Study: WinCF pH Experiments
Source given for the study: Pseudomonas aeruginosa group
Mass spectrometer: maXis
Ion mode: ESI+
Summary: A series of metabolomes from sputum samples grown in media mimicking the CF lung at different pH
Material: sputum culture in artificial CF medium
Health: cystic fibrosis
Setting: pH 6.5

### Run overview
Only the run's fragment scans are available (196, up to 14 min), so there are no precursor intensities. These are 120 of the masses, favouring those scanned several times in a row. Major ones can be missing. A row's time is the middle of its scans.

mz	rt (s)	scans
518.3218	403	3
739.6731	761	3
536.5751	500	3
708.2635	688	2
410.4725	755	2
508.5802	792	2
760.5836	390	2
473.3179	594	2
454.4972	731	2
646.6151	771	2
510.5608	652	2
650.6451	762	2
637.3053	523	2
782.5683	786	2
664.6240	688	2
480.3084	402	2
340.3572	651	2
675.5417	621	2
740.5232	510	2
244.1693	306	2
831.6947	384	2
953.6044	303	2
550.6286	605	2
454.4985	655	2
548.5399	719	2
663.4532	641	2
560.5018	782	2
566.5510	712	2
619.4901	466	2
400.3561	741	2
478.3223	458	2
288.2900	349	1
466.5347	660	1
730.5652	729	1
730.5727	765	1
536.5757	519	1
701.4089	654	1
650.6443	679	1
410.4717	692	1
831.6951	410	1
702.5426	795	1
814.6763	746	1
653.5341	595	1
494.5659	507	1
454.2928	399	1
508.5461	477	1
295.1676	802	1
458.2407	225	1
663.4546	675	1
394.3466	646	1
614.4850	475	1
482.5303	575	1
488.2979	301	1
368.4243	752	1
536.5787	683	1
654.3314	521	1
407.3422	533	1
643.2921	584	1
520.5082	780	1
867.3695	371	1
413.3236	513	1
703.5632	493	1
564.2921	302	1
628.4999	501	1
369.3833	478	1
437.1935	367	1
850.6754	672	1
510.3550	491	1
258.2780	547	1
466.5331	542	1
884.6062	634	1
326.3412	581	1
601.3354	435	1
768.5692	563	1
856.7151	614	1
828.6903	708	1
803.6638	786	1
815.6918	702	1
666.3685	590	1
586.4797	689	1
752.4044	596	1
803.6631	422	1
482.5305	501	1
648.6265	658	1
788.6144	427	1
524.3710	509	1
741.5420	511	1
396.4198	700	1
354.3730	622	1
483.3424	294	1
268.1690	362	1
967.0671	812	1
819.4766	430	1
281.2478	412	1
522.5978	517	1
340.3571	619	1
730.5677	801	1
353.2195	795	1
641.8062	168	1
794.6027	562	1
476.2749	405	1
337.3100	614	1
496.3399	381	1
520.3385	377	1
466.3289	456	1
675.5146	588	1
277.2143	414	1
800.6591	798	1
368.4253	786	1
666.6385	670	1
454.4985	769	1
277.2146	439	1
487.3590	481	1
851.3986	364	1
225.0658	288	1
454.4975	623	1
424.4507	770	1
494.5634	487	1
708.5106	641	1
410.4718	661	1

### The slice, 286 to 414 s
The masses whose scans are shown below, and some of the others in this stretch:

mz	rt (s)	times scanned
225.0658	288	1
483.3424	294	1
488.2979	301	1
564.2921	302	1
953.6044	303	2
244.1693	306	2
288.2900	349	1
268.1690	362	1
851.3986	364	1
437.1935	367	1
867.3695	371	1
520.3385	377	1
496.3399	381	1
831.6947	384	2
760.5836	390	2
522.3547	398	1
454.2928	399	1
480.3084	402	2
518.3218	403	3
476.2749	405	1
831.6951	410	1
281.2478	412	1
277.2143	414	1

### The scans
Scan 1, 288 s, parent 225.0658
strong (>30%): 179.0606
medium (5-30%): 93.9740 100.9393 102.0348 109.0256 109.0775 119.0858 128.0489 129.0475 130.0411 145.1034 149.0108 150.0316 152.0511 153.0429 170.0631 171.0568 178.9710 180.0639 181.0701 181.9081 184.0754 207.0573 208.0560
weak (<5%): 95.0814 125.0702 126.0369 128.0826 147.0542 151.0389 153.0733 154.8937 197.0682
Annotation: Tentatively phenazine-1-carboxylic acid, O=C(O)c1cccc2nc3ccccc3nc12 (C13H8N2O2, [M+H]+). Class: Diazanaphthalenes.
Candidates for C13H8N2O2 [M+H]+, with the chance of each: phenazine-1-carboxylic acid, O=C(O)c1cccc2nc3ccccc3nc12, p=0.61; not listed, p=0.39
Peaks: m/z 179.0606 C12H7N2+ (CH2O2 lost); m/z 130.0411 C9H6O+•; m/z 128.0489 C9H6N+ (C4H3NO2 lost)

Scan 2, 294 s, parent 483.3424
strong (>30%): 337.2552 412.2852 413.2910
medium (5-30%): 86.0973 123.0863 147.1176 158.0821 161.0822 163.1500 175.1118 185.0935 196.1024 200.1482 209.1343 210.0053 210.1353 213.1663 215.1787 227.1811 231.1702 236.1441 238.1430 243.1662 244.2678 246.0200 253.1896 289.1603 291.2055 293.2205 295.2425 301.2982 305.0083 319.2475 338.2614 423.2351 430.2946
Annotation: [M+NH4]+ of C26H43NO6; probably glycocholic acid, CC(CCC(=O)NCC(=O)O)C1CCC2C3C(O)CC4CC(O)CCC4(C)C3CC(O)C12C or a near isomer.

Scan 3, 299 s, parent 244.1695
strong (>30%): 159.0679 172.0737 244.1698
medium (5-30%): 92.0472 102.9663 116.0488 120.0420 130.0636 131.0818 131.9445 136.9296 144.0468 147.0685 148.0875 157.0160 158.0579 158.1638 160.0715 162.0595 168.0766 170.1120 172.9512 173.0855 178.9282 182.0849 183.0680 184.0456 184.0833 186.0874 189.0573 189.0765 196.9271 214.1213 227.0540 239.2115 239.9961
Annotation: Ion C16H22NO+, likely [M+H]+ of C16H21NO; structure open.

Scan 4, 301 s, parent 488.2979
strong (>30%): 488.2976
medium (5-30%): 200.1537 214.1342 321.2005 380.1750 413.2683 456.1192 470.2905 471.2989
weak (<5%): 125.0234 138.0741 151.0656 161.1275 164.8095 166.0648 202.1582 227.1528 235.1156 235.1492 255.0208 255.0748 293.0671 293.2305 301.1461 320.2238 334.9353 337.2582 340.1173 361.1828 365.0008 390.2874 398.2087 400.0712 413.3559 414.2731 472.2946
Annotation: Ion formula C26H43NNaO6+; adduct and structure open. A better scan would help confirm this.

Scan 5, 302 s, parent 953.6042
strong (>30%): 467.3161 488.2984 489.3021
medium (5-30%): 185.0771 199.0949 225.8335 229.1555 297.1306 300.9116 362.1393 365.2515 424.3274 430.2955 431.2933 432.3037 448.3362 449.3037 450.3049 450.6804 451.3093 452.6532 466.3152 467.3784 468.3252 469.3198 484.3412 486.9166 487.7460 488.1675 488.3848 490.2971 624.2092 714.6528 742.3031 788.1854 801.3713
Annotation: Ion formula probably C52H86N2NaO12+.
Peaks: m/z 488.3848 C32H51NNaO+; m/z 467.3784 C25H52N2NaO4+; m/z 467.3161 C30H43O4+; m/z 450.3049 C22H44NO8+; m/z 448.3362 C25H47NNaO4+; m/z 430.2955 C26H40NO4+; m/z 424.3274 C21H46NO7+; m/z 365.2515 C18H37O7+; m/z 362.1393 C22H20NO4+; m/z 199.0949 C8H16NaO4+

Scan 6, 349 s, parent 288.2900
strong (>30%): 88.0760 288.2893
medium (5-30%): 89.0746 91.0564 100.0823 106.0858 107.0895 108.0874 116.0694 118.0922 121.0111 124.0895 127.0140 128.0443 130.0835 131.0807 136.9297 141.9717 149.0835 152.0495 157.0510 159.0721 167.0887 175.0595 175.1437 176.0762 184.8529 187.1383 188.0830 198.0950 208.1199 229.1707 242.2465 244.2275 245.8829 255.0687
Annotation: Ion formula probably C17H38NO2+.

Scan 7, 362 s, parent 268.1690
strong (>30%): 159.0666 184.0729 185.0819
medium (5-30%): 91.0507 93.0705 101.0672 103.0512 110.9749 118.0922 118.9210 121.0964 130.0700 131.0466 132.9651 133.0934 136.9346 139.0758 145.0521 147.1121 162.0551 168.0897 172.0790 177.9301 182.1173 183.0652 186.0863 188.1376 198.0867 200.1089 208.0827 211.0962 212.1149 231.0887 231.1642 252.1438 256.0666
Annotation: Fragments with one fitting formula: 147.1121 C6H15N2O2+, 121.0964 C4H13N2O2+, 93.0705 C7H9+.

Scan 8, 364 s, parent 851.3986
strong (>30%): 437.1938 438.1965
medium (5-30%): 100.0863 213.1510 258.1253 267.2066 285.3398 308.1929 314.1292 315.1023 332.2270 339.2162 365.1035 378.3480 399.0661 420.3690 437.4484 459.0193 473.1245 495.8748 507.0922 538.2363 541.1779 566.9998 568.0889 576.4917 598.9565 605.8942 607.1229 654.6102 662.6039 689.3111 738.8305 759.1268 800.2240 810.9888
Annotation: Ion formula probably C48H60NaO12+. A better scan would help confirm this.
Peaks: m/z 689.3111 C41H46NaO8+; m/z 473.1245 C27H21O8+; m/z 339.2162 C19H31O5+; m/z 315.1023 C21H15O3+; m/z 258.1253 C16H18O3+•

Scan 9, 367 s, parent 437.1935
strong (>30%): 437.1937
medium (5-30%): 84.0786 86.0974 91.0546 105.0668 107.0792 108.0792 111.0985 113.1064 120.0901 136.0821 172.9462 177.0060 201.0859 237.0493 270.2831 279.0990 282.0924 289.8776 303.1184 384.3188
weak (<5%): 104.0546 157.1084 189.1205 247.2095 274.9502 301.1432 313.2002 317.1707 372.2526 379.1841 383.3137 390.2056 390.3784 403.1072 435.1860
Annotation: Fragments with one fitting formula: 113.1064 C6H13N2+, 91.0546 C7H7+, 86.0974 C5H12N+.

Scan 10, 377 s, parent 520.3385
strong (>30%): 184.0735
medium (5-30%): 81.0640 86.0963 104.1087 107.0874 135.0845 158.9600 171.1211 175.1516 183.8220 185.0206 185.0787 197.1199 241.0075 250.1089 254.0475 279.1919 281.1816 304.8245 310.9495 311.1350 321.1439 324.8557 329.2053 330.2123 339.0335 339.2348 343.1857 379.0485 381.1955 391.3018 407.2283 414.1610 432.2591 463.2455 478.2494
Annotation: A weak lead: LPC 18:2, C26H50NO7P, [M+H]+.

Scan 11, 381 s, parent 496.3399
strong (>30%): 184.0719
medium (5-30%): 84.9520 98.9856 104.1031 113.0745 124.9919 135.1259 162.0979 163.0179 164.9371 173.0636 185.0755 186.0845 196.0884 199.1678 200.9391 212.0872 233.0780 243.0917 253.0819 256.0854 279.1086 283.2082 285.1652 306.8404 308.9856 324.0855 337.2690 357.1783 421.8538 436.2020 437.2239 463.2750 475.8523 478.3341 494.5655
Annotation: Ion formula C24H51NO7P+; adduct and structure open. Much of the strong signal is not assigned to this ion.

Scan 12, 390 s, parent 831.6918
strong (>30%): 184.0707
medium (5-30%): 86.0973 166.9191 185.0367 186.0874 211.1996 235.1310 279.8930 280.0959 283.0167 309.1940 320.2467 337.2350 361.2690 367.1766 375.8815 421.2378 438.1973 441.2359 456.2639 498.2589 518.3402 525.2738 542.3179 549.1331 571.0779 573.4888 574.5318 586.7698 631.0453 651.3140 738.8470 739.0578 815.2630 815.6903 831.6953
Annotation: Ion formula probably C47H96N2O7P+. A better scan would help confirm this.

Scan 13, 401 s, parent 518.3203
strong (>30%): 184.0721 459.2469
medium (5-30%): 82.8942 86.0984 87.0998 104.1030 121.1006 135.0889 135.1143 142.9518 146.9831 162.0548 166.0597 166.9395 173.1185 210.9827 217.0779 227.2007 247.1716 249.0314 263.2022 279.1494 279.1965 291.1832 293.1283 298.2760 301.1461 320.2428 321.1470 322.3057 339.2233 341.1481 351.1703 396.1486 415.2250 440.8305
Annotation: Ion formula C24H50NNaO7P+; adduct and structure open. Class: Glycerophospholipids. A better scan would help confirm this.
Peaks: m/z 459.2469 C21H41NaO7P+ (C3H9N lost); m/z 322.3057 C19H41NNaO+; m/z 321.1470 C14H26O6P+; m/z 279.1965 C17H27O3+; m/z 227.2007 C14H27O2+; m/z 162.0548 C9H8NO2+; m/z 146.9831 C4H4O4P+; m/z 142.9518 C4O4P+; m/z 121.1006 C9H13+

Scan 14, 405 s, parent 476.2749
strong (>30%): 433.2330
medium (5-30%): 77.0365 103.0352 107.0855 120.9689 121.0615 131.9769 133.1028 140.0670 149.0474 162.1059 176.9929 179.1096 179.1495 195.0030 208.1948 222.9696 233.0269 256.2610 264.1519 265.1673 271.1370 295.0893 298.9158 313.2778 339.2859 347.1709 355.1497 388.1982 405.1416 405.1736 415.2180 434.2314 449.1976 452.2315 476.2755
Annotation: Ion C21H44NNaO7P+, likely [M+Na]+ of C21H44NO7P; structure open.

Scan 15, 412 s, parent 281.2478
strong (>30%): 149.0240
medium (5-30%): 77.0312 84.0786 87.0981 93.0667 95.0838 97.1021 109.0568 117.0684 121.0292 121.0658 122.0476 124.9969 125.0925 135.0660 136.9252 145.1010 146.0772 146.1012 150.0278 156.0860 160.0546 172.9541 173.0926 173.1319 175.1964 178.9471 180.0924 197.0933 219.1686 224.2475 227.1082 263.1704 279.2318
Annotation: Ion formula probably C18H33O2+. Much of the strong signal is not assigned to this ion.

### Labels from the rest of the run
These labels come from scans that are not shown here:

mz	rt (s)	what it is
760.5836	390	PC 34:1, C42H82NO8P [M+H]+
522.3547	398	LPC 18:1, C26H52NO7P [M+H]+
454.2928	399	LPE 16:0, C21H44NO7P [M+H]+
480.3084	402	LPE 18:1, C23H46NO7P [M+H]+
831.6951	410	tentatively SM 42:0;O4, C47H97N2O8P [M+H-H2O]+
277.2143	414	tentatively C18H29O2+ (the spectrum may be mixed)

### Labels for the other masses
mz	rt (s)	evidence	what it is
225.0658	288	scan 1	tentatively phenazine-1-carboxylic acid, C13H8N2O2 [M+H]+
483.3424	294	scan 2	likely glycocholic acid or an isomer, C26H43NO6 [M+NH4]+
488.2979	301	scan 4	probably C26H43NNaO6+
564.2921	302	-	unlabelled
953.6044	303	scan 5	tentatively C52H86N2NaO12+
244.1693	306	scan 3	probably C16H21NO [M+H]+
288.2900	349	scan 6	tentatively C17H38NO2+
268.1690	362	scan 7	unlabelled
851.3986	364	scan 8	tentatively C48H60NaO12+
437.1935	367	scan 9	unlabelled
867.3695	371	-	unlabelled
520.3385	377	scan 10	tentatively LPC 18:2, C26H50NO7P [M+H]+
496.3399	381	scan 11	probably C24H51NO7P+ (the spectrum may be mixed)
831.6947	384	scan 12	tentatively C47H96N2O7P+
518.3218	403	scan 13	probably C24H50NNaO7P+
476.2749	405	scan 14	probably C21H44NO7P [M+Na]+
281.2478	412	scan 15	tentatively C18H33O2+ (the spectrum may be mixed)